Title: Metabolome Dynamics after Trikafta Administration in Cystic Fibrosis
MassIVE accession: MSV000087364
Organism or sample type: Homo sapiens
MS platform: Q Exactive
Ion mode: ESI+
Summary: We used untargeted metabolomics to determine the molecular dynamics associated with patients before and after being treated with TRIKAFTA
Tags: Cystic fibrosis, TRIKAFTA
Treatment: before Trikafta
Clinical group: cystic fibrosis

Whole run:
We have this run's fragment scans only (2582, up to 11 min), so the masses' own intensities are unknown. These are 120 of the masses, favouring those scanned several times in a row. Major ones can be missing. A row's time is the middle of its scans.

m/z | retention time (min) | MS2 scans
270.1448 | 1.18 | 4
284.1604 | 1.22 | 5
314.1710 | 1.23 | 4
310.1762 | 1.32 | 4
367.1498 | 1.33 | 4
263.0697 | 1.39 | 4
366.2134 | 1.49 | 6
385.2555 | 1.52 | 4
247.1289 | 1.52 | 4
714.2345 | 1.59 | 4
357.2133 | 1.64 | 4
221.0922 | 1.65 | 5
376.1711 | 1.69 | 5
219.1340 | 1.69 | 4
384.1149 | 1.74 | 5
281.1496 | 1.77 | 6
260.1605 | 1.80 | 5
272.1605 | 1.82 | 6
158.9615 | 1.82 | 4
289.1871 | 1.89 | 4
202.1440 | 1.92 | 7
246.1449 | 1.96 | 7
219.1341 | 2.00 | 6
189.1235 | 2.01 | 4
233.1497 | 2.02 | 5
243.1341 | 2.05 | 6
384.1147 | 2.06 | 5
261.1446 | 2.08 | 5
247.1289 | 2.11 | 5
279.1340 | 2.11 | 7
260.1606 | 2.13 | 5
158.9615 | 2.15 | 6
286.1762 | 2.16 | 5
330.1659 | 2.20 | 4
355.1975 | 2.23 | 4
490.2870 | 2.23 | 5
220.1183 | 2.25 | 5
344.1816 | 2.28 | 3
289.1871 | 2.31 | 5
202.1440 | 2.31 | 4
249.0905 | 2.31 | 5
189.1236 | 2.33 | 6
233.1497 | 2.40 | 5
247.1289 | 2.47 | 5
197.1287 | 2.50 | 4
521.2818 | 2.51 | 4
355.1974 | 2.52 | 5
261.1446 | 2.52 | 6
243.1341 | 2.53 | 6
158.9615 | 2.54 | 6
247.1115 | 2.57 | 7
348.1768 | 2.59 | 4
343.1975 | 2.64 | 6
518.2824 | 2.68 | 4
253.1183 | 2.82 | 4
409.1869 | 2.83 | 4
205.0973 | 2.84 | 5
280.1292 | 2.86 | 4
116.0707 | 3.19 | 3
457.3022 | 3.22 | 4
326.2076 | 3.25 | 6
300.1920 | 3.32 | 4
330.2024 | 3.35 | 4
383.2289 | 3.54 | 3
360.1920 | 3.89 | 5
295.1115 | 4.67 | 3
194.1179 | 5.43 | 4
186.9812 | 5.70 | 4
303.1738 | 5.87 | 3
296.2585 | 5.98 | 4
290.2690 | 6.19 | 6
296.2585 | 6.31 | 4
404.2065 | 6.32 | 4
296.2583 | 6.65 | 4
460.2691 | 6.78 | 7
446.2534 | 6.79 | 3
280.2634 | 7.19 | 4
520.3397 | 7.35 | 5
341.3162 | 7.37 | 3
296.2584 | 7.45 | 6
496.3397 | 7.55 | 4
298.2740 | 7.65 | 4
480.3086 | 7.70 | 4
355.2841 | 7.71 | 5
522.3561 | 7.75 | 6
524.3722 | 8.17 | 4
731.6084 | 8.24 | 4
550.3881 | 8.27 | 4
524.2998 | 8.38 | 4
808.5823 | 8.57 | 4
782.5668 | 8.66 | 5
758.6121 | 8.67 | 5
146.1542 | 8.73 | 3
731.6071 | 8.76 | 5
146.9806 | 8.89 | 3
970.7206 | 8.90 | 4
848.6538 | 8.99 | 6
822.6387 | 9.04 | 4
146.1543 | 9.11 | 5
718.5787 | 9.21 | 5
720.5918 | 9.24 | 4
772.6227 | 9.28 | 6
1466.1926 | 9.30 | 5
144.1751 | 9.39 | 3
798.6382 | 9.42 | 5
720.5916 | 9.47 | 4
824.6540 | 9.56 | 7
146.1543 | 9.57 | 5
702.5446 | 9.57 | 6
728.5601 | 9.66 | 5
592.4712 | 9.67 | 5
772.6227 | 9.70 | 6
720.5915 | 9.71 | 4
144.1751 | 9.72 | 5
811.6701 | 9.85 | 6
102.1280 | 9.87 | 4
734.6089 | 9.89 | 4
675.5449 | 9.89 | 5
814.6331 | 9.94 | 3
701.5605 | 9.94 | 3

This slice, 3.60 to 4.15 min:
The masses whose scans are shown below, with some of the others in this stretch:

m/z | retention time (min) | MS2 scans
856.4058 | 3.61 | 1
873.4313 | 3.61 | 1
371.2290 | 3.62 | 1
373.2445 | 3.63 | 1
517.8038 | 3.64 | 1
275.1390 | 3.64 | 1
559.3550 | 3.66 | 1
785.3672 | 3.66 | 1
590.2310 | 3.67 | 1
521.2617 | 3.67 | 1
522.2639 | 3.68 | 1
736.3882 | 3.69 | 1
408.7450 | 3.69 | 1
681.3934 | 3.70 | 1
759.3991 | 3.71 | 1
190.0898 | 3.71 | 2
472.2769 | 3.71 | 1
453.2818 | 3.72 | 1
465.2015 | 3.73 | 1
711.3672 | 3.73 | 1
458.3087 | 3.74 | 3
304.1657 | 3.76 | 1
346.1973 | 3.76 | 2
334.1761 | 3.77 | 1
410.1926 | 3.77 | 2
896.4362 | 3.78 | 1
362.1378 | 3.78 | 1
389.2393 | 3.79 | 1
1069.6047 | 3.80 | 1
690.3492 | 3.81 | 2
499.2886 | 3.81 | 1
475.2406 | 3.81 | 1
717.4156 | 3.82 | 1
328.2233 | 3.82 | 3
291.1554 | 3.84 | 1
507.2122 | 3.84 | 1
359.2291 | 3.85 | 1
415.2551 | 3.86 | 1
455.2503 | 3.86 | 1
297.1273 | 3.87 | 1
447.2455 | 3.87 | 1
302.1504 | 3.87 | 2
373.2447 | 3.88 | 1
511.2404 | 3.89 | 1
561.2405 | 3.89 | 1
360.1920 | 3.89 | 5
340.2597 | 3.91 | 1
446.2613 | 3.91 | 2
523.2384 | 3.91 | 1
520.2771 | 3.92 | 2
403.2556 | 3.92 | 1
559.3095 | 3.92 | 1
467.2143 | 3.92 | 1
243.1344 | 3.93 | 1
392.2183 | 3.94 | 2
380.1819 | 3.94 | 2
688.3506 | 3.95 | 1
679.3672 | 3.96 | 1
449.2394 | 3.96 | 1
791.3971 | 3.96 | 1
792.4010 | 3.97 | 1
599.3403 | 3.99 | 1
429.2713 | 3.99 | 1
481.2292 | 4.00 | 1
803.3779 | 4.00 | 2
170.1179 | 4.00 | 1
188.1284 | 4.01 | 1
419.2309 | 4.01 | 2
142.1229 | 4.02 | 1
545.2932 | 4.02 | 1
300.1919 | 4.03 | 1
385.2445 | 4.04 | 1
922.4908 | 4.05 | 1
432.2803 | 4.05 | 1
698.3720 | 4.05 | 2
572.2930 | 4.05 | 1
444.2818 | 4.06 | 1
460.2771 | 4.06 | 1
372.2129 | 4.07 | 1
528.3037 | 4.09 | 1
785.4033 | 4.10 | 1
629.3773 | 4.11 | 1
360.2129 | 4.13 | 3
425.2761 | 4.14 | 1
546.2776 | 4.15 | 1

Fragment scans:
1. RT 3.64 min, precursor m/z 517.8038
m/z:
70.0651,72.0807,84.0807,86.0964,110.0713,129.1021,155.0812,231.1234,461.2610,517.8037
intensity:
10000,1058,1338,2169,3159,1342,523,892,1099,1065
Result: By mass alone: 129.1021 C6H13N2O+, 110.0713 C5H8N3+, 86.0964 C5H12N+, 84.0807 C5H10N+, 70.0651 C4H8N+. Commonly read as 110.0713 (histidine immonium), 86.0964 (leucine or isoleucine immonium), 70.0651 (proline immonium), though other structures fit. No formula scored well. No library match.

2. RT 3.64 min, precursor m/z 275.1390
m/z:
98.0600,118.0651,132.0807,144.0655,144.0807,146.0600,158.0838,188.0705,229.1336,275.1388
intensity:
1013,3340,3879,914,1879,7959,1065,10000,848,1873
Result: Peaks explained: 188.0705 C11H10NO2+, 146.0600 C9H8NO+, 144.0807 C10H10N+, 132.0807 C9H10N+, 118.0651 C8H8N+, 98.0600 C5H8NO+. Tentatively 3-(1H-indol-3-yl)-2-(2-methylpropanamido)propanoic acid, CC(C)C(=O)NC(Cc1c[nH]c2ccccc12)C(=O)O or a related isomer (C15H18N2O3, [M+H]+). Estimated probability 0.52. Likely class: Indoles and derivatives.

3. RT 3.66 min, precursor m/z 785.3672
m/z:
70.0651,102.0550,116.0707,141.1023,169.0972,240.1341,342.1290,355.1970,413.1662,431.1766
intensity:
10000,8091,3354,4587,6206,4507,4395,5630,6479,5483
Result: By mass alone: 169.0972 C8H13N2O2+, 141.1023 C7H13N2O+, 116.0707 C5H10NO2+, 102.0550 C4H8NO2+, 70.0651 C4H8N+. Commonly read as 70.0651 (proline immonium), though other structures fit. No formula scored well. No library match.

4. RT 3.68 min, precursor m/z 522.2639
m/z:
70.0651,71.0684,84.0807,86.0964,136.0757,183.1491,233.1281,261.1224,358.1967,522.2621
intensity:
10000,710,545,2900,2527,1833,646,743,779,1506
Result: C25H37N4O8+; most likely C25H36N4O8 as [M+H]+. No structure assigned. What was isolated is the M+1 isotope of that ion. Estimated probability 0.82.

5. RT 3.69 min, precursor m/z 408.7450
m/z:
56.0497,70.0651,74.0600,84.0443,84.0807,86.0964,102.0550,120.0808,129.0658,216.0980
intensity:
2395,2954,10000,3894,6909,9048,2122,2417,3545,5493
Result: By mass alone: 129.0658 C5H9N2O2+, 86.0964 C5H12N+, 84.0807 C5H10N+, 84.0443 C4H6NO+, 74.0600 C3H8NO+. Commonly read as 86.0964 (leucine or isoleucine immonium), 84.0807 (lysine or pipecolate immonium), 84.0443 (glutamate or glutamine fragment), though other structures fit. No formula scored well. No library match.

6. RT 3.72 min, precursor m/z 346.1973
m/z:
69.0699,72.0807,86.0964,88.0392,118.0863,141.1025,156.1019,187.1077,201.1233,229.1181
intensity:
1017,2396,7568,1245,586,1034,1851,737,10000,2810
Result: Fragments: 229.1181 C10H17N2O4+, 201.1233 C9H17N2O3+, 86.0964 C5H12N+, 72.0807 C4H10N+. Tentatively Asp-Leu-Val, CC(C)CC(NC(=O)C(N)CC(=O)O)C(=O)NC(C(=O)O)C(C)C or a related isomer (C15H27N3O6, [M+H]+). Estimated probability 0.52.
Ranked candidates for C15H27N3O6 [M+H]+:
- Asp-Leu-Val, CC(C)CC(NC(=O)C(N)CC(=O)O)C(=O)NC(C(=O)O)C(C)C 0.08
- Asp-Ile-Val, CCC(C)C(NC(=O)C(N)CC(=O)O)C(=O)NC(C(=O)O)C(C)C 0.07
- something else 0.85

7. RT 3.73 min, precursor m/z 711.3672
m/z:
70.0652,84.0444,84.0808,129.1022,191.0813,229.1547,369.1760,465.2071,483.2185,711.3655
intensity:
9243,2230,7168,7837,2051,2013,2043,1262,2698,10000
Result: Assigned ions: 483.2185 C20H31N6O8+, 129.1022 C6H13N2O+, 84.0808 C5H10N+, 70.0652 C4H8N+. C31H51N8O11+; most likely C31H50N8O11 as [M+H]+. No structure assigned. Estimated probability 0.78.

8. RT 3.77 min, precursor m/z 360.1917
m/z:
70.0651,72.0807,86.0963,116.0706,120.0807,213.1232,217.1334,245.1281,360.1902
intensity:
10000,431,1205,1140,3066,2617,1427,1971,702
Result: Assigned ions: 245.1281 C14H17N2O2+, 217.1334 C13H17N2O+, 213.1232 C10H17N2O3+, 120.0807 C8H10N+, 86.0963 C5H12N+, 70.0651 C4H8N+. [M+H]+ of C19H25N3O4; probably Phe-Pro-Pro, NC(Cc1ccccc1)C(=O)N1CCCC1C(=O)N1CCCC1C(=O)O or a near isomer. Estimated probability 0.73. Likely class: Polypeptides.

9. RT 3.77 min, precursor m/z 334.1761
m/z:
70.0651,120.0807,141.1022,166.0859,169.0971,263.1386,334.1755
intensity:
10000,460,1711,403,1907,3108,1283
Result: Peaks explained: 263.1386 C14H19N2O3+, 70.0651 C4H8N+. [M+H]+ of C17H23N3O4; probably Ala-Pro-Phe, CC(N)C(=O)N1CCCC1C(=O)NC(Cc1ccccc1)C(=O)O or a near isomer. Estimated probability 0.75. Likely class: Polypeptides.

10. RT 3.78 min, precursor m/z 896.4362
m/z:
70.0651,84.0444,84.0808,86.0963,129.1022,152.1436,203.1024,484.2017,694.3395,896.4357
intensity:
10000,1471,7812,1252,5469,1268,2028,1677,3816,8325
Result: Peaks explained: 129.1022 C6H13N2O+, 84.0808 C5H10N+, 70.0651 C4H8N+. Tentative composition C39H62N9O15+. Estimated probability 0.56.

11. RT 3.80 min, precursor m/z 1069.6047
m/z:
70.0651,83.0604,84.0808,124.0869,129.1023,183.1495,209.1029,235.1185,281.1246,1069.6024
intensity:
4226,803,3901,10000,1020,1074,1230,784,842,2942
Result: By mass alone: 129.1023 C6H13N2O+, 124.0869 C6H10N3+, 84.0808 C5H10N+, 83.0604 C4H7N2+, 70.0651 C4H8N+. Commonly read as 84.0808 (lysine or pipecolate immonium), 70.0651 (proline immonium), though other structures fit. No formula scored well. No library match.

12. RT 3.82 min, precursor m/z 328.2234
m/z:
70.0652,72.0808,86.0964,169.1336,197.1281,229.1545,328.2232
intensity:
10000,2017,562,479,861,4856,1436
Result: Assigned ions: 229.1545 C11H21N2O3+, 70.0652 C4H8N+. Tentatively Diprotin B, CC(C)CC(NC(=O)C1CCCN1C(=O)C(N)C(C)C)C(=O)O or a related isomer (C16H29N3O4, [M+H]+). Estimated probability 0.52. Likely class: Carboxylic acids and derivatives.
Ranked candidates for C16H29N3O4 [M+H]+:
- Diprotin B, CC(C)CC(NC(=O)C1CCCN1C(=O)C(N)C(C)C)C(=O)O 0.30
- CCC(C)C(NC(=O)C1CCCN1C(=O)C(N)C(C)C)C(=O)O 0.11
- something else 0.59

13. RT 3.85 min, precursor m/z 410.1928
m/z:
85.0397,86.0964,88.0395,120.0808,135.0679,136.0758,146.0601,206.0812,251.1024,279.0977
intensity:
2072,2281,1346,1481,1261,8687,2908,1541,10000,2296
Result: Fragments: 279.0977 C13H15N2O5+, 251.1024 C12H15N2O4+, 146.0601 C9H8NO+, 136.0758 C8H10NO+, 86.0964 C5H12N+, 85.0397 C3H5N2O+. C19H28N3O7+; most likely C19H27N3O7 as [M+H]+. No structure assigned. Estimated probability 0.98. Likely class: Polypeptides.
Ranked candidates for C19H27N3O7 [M+H]+:
- Asp-Tyr-Leu, CC(C)CC(NC(=O)C(Cc1ccc(O)cc1)NC(=O)C(N)CC(=O)O)C(=O)O 0.27
- Asp-Tyr-Ile, CCC(C)C(NC(=O)C(Cc1ccc(O)cc1)NC(=O)C(N)CC(=O)O)C(=O)O 0.17
- something else 0.56

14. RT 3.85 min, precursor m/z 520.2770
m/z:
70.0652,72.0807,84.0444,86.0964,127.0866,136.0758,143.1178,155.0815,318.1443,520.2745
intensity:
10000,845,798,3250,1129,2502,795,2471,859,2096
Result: C25H38N5O7+; most likely C25H37N5O7 as [M+H]+. No structure assigned. Estimated probability 0.91. Likely class: Polypeptides. This scan alone may not settle the call.

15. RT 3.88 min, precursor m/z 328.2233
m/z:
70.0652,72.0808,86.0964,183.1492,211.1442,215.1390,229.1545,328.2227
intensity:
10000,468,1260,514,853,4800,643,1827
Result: Peaks explained: 215.1390 C10H19N2O3+, 70.0652 C4H8N+. C16H30N3O4+; most likely C16H29N3O4 as [M+H]+. No structure assigned. Estimated probability 0.99.
Ranked candidates for C16H29N3O4 [M+H]+:
- Ile-Pro-Val, CCC(C)C(N)C(=O)N1CCCC1C(=O)NC(C(=O)O)C(C)C 0.28
- Leu-Pro-Val, CC(C)CC(N)C(=O)N1CCCC1C(=O)NC(C(=O)O)C(C)C 0.10
- CCC(C)C(NC(=O)C1CCCN1C(=O)C(N)C(C)C)C(=O)O 0.03
- something else 0.59

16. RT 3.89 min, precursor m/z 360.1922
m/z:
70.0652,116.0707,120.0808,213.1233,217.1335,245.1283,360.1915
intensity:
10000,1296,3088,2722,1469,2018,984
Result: Fragment formulas: 120.0808 C8H10N+, 70.0652 C4H8N+. [M+H]+ of C19H25N3O4; probably Phe-Pro-Pro, NC(Cc1ccccc1)C(=O)N1CCCC1C(=O)N1CCCC1C(=O)O or a near isomer. Estimated probability 0.74.

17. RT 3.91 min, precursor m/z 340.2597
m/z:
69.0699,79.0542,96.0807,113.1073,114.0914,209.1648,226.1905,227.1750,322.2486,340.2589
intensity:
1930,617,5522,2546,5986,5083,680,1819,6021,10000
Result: Mass differences fit H2O to 322.2486. Assigned product ions: 322.2486 C18H32N3O2+, 114.0914 C6H12NO+. Likely O=C1CCCCCNC(=O)CCCCCNC(=O)CCCCCN1 (C18H33N3O3, [M+H]+). Estimated probability 0.75. Likely class: Lactams.
Ranked candidates for C18H33N3O3 [M+H]+:
- O=C1CCCCCNC(=O)CCCCCNC(=O)CCCCCN1 0.75
- something else 0.25

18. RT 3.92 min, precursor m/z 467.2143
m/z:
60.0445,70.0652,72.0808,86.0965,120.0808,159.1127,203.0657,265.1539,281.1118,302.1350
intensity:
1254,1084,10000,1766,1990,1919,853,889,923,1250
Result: C21H31N4O8+; most likely C21H30N4O8 as [M+H]+. No structure assigned. Estimated probability 0.80.
Ranked candidates for C21H30N4O8 [M+H]+:
- CC(C)C(N)C(=O)NC(CO)C(=O)NC(CC(=O)O)C(=O)NC(Cc1ccccc1)C(=O)O (in silico) 0.09
- CC(C)C(NC(=O)C(CO)NC(=O)C(N)CC(=O)O)C(=O)NC(Cc1ccccc1)C(=O)O (in silico) 0.04
- CC(C)C(NC(=O)C(N)CO)C(=O)NC(CC(=O)O)C(=O)NC(Cc1ccccc1)C(=O)O (in silico) 0.03
- something else 0.84

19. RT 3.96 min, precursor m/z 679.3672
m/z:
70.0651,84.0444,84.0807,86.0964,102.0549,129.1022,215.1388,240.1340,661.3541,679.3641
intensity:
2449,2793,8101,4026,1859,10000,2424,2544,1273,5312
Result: Mass differences fit H2O to 661.3541. Assigned product ions: 240.1340 C11H18N3O3+, 129.1022 C6H13N2O+, 86.0964 C5H12N+, 84.0807 C5H10N+, 84.0444 C4H6NO+, 70.0651 C4H8N+. Tentative composition C32H51N6O10+. Estimated probability 0.55.

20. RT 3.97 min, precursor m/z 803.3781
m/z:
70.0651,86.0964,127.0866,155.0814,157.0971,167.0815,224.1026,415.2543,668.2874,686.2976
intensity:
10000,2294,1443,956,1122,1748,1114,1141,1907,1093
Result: Assigned ions: 668.2874 C28H42N7O12+, 167.0815 C8H11N2O2+, 157.0971 C7H13N2O2+, 127.0866 C6H11N2O+, 86.0964 C5H12N+, 70.0651 C4H8N+. C33H55N8O15+; most likely C33H54N8O15 as [M+H]+. No structure assigned. Estimated probability 0.94.

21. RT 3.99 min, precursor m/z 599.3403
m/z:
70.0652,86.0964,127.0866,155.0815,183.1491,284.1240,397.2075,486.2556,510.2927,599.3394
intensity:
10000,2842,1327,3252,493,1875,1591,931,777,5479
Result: C27H47N6O9+; most likely C27H46N6O9 as [M+H]+. No structure assigned. Estimated probability 0.98. Likely class: Polypeptides.

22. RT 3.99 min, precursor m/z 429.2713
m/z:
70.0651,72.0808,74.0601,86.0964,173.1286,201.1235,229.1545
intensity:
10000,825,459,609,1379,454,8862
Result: Assigned ions: 229.1545 C11H21N2O3+, 173.1286 C8H17N2O2+, 70.0651 C4H8N+. C20H37N4O6+; most likely C20H36N4O6 as [M+H]+. No structure assigned. Estimated probability 0.99.
Ranked candidates for C20H36N4O6 [M+H]+:
- CCC(C)C(NC(=O)C1CCCN1C(=O)C(NC(=O)C(N)C(C)O)C(C)C)C(=O)O (in silico) 0.09
- CC(C)CC(NC(=O)C1CCCN1C(=O)C(NC(=O)C(N)C(C)O)C(C)C)C(=O)O (in silico) 0.03
- something else 0.88

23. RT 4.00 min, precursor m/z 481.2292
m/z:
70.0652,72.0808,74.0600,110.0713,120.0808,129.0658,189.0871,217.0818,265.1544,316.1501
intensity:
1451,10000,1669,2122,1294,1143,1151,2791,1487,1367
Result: Fragment formulas: 217.0818 C8H13N2O5+, 110.0713 C5H8N3+, 74.0600 C3H8NO+, 72.0808 C4H10N+. C22H33N4O8+; most likely C22H32N4O8 as [M+H]+. No structure assigned. Estimated probability 0.99. Likely class: Polypeptides.
Ranked candidates for C22H32N4O8 [M+H]+:
- CC(C)C(NC(=O)C(CC(=O)O)NC(=O)C(N)C(C)O)C(=O)NC(Cc1ccccc1)C(=O)O (in silico) 0.15
- something else 0.85

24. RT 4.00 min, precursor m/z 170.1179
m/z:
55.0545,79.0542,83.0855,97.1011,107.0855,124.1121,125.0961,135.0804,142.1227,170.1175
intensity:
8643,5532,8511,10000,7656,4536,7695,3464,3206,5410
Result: Level 3: related to the [M+H-H2O]+ ion of Azelaic acid, O=C(O)CCCCCCCC(=O)O, with +HN -O (-0.9840 Da). That gives C9H16NO2+. Most simply O replaced by NH (such as acid to amide), position undetermined. The formula is firmer than the structure.

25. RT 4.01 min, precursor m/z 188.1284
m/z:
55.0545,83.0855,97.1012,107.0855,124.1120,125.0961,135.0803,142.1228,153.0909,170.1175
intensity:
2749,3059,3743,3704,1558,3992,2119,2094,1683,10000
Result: Mass differences fit H2O to 170.1175, H2O + NH3 to 153.0909, CH2O2 to 142.1228, CH2O2 + H2O to 124.1120. Peaks explained: 170.1175 C9H16NO2+, 125.0961 C8H13O+, 107.0855 C8H11+, 97.1012 C7H13+. Tentatively 9-amino-9-oxononanoic acid, NC(=O)CCCCCCCC(=O)O (C9H17NO3, [M+H]+). Estimated probability 0.52. Likely class: Fatty Acyls.
Ranked candidates for C9H17NO3 [M+H]+:
- 9-amino-9-oxononanoic acid, NC(=O)CCCCCCCC(=O)O 0.52
- 8-amino-7-oxononanoic acid, CC(N)C(=O)CCCCCC(=O)O 0.07
- 8-amino-2-methyl-8-oxooctanoic acid, CC(CCCCCC(N)=O)C(=O)O 0.05
- something else 0.36

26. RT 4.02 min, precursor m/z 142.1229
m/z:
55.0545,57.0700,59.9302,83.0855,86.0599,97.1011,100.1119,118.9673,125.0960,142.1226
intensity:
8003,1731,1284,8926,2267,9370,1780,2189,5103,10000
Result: Assigned product ions: 97.1011 C7H13+, 83.0855 C6H11+. Composition C8H16NO+; not identified further. Possibly formed in the source. Estimated probability 0.99.

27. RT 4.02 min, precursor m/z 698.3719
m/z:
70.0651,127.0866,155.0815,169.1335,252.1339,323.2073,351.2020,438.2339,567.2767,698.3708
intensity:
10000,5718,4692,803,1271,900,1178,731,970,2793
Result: Assigned product ions: 155.0815 C7H11N2O2+, 127.0866 C6H11N2O+, 70.0651 C4H8N+. C31H52N7O11+; most likely C31H51N7O11 as [M+H]+. No structure assigned. Estimated probability 0.90. Likely class: Polypeptides.
Ranked candidates for C31H51N7O11 [M+H]+:
- CCC(C)C(NC(=O)C(CCC(=O)O)NC(=O)C(CO)NC(=O)C(NC(=O)C1CCCN1C(=O)C1CCCN1C(=O)CN)C(C)C)C(=O)O (in silico) 0.07
- CC(C)CC(NC(=O)C(CCC(=O)O)NC(=O)C(CO)NC(=O)C(NC(=O)C1CCCN1C(=O)C1CCCN1C(=O)CN)C(C)C)C(=O)O (in silico) 0.06
- something else 0.87

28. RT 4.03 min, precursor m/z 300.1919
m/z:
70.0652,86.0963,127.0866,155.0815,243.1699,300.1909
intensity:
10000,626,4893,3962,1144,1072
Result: Fragments: 127.0866 C6H11N2O+, 70.0652 C4H8N+. C14H26N3O4+; most likely C14H25N3O4 as [M+H]+. No structure assigned. Estimated probability 1.00. Likely class: Polypeptides.

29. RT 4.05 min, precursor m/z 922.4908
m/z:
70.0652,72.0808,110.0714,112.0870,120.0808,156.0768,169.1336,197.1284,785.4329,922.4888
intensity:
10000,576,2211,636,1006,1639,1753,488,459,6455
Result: Tentative composition C42H68N9O14+. This ion alone may not settle the call. Estimated probability 0.71.

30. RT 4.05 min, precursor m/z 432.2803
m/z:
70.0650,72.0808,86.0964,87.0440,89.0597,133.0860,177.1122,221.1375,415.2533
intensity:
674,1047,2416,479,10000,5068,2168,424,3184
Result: Fragments: 415.2533 C18H39O10+, 221.1375 C10H21O5+, 177.1122 C8H17O4+, 133.0860 C6H13O3+, 89.0597 C4H9O2+, 87.0440 C4H7O2+. Composition C18H42NO10+; not identified further. Estimated probability 1.00. Likely class: Organooxygen compounds.

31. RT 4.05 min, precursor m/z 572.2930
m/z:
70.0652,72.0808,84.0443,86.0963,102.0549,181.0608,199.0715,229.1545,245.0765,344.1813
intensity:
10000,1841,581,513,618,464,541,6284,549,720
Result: Assigned product ions: 229.1545 C11H21N2O3+, 70.0652 C4H8N+. C25H42N5O10+; most likely C25H41N5O10 as [M+H]+. No structure assigned. Estimated probability 0.99. Likely class: Carboxylic acids and derivatives.

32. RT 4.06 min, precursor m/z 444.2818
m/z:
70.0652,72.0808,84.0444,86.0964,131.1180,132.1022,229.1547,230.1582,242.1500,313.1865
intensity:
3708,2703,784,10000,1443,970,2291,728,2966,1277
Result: Fragments: 242.1500 C11H20N3O3+, 86.0964 C5H12N+, 72.0808 C4H10N+, 70.0652 C4H8N+. Tentative composition C20H38N5O6+. Estimated probability 0.69.

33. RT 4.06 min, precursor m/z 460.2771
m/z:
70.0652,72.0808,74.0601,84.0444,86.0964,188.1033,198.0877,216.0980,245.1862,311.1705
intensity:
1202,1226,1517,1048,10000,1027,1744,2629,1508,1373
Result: Assigned product ions: 216.0980 C8H14N3O4+, 198.0877 C8H12N3O3+, 86.0964 C5H12N+. C20H38N5O7+; most likely C20H37N5O7 as [M+H]+. No structure assigned. Estimated probability 0.97.

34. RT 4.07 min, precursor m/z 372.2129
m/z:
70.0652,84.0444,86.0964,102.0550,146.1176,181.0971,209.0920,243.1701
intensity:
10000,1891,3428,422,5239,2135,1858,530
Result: Assigned ions: 181.0971 C9H13N2O2+, 146.1176 C7H16NO2+, 86.0964 C5H12N+, 70.0652 C4H8N+. C17H30N3O6+; most likely C17H29N3O6 as [M+H]+. No structure assigned. Estimated probability 0.98. Likely class: Polypeptides.
Ranked candidates for C17H29N3O6 [M+H]+:
- COC(=O)C(CC(C)C)NC(=O)C1CCCN1C(=O)C(N)CCC(=O)O (in silico) 0.11
- CCC(C)C(NC(=O)C1CCCN1C(=O)C(N)CCC(=O)O)C(=O)OC (in silico) 0.07
- something else 0.82

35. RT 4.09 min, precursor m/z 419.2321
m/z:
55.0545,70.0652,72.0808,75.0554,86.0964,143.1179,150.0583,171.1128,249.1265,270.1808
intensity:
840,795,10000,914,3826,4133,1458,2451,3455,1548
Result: Fragments: 143.1179 C7H15N2O+, 86.0964 C5H12N+, 72.0808 C4H10N+. C18H35N4O5S+; most likely C18H34N4O5S as [M+H]+. No structure assigned. Estimated probability 0.99.
Ranked candidates for C18H34N4O5S [M+H]+:
- CCC(C)C(NC(=O)CN)C(=O)NC(C(=O)NC(CCSC)C(=O)O)C(C)C (in silico) 0.19
- something else 0.81

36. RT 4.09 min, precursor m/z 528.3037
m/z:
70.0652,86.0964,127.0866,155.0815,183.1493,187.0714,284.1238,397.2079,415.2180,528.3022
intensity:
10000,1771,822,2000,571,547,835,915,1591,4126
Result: C24H42N5O8+; most likely C24H41N5O8 as [M+H]+. No structure assigned. Estimated probability 0.97.

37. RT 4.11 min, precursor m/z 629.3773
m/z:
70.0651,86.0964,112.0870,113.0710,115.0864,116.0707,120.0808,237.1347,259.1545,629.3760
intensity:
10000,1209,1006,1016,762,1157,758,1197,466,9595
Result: Peaks explained: 86.0964 C5H12N+, 70.0651 C4H8N+. C31H49N8O6+; most likely C31H48N8O6 as [M+H]+. No structure assigned. Estimated probability 0.99. Likely class: Polypeptides.
Ranked candidates for C31H48N8O6 [M+H]+:
- CC(C)CC(N)C(=O)N1CCCC1C(=O)NC(CCCNC(=N)N)C(=O)NC(Cc1ccccc1)C(=O)N1CCCC1C(=O)O (in silico) 0.09
- CCC(C)C(N)C(=O)N1CCCC1C(=O)NC(CCCNC(=N)N)C(=O)NC(Cc1ccccc1)C(=O)N1CCCC1C(=O)O (in silico) 0.04
- something else 0.87

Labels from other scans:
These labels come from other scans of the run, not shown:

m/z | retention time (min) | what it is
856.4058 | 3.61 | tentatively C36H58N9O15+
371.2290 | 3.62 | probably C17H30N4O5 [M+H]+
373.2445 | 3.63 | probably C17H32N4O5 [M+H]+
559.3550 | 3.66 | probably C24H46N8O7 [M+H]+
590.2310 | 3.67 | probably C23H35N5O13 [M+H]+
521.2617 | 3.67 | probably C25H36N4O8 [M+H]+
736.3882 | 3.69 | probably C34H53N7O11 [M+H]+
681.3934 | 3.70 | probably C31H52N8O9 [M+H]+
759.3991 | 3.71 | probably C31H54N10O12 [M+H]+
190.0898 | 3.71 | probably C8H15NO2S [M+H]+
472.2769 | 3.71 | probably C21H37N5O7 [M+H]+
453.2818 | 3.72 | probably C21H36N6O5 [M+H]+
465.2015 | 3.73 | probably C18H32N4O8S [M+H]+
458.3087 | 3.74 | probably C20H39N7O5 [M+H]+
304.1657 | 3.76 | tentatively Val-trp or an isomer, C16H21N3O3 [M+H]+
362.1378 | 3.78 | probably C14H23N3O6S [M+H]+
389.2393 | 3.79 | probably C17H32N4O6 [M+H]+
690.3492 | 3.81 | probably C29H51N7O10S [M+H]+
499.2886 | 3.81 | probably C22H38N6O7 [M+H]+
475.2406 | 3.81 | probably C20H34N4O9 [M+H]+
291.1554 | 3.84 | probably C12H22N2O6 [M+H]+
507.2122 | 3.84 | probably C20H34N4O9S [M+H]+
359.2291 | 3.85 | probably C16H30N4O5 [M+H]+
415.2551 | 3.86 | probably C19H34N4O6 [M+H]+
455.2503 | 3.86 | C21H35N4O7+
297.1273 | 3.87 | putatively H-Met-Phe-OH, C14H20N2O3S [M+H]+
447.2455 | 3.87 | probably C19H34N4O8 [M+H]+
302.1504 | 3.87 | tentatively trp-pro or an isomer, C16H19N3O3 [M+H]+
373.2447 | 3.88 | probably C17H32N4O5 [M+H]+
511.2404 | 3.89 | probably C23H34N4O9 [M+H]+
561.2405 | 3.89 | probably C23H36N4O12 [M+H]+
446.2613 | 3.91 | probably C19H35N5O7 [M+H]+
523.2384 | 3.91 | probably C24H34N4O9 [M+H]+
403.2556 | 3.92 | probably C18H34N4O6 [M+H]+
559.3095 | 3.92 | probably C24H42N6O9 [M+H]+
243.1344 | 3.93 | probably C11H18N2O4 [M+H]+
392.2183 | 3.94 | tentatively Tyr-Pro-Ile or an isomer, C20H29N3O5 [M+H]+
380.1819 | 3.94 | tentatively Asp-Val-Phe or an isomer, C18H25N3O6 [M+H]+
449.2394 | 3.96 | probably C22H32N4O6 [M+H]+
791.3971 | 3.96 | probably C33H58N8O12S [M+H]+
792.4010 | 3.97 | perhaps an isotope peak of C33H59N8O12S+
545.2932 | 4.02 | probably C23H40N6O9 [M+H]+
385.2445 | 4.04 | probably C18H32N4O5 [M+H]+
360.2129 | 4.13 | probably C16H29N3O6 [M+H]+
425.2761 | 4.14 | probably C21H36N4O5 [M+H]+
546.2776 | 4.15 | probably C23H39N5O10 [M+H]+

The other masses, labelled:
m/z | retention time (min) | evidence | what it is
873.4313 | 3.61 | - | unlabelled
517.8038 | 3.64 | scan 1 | unlabelled
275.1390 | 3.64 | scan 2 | tentatively 3-(1H-indol-3-yl)-2-(2-methylpropanamido)propanoic acid or an isomer, C15H18N2O3 [M+H]+
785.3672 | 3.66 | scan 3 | unlabelled
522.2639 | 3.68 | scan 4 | perhaps an isotope peak of C25H37N4O8+
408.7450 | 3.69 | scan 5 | unlabelled
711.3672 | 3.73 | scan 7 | probably C31H50N8O11 [M+H]+
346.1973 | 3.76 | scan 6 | tentatively Asp-Leu-Val or an isomer, C15H27N3O6 [M+H]+
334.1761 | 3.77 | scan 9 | likely Ala-Pro-Phe or an isomer, C17H23N3O4 [M+H]+
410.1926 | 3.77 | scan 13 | probably C19H27N3O7 [M+H]+
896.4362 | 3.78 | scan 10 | tentatively C39H62N9O15+
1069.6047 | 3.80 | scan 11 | unlabelled
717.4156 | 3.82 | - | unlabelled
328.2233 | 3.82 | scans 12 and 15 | tentatively Diprotin B or an isomer, C16H29N3O4 [M+H]+
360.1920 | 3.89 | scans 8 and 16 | likely Phe-Pro-Pro or an isomer, C19H25N3O4 [M+H]+
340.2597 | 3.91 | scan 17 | likely O=C1CCCCCNC(=O)CCCCCNC(=O)CCCCCN1, C18H33N3O3 [M+H]+, usually a lab contaminant
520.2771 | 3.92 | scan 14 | probably C25H37N5O7 [M+H]+
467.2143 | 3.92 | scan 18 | probably C21H30N4O8 [M+H]+
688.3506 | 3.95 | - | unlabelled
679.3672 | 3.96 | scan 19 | tentatively C32H51N6O10+
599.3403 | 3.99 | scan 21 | probably C27H46N6O9 [M+H]+
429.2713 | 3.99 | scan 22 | probably C20H36N4O6 [M+H]+
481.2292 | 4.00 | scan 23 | probably C22H32N4O8 [M+H]+
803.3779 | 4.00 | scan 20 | probably C33H54N8O15 [M+H]+
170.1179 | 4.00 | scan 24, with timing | probably [M+H-H2O]+ of the molecule that gives 188.1284 (tentatively 9-amino-9-oxononanoic acid)
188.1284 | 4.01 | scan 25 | tentatively 9-amino-9-oxononanoic acid, C9H17NO3 [M+H]+
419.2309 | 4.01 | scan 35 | probably C18H34N4O5S [M+H]+
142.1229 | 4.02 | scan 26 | C8H16NO+
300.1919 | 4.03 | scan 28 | probably C14H25N3O4 [M+H]+
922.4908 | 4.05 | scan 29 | tentatively C42H68N9O14+
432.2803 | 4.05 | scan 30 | C18H42NO10+
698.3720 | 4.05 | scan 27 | probably C31H51N7O11 [M+H]+
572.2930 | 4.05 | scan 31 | probably C25H41N5O10 [M+H]+
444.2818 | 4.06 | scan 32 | tentatively C20H38N5O6+
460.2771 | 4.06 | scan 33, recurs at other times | probably C20H37N5O7 [M+H]+ (perhaps background, or a peak's tail)
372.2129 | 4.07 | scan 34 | probably C17H29N3O6 [M+H]+
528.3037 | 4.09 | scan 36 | probably C24H41N5O8 [M+H]+
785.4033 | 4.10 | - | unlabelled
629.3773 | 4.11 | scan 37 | probably C31H48N8O6 [M+H]+

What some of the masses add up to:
- At 4.01 min, 2 masses probably come from one molecule, tentatively 9-amino-9-oxononanoic acid (C9H17NO3): 188.1284 [M+H]+ and 170.1179 [M+H-H2O]+.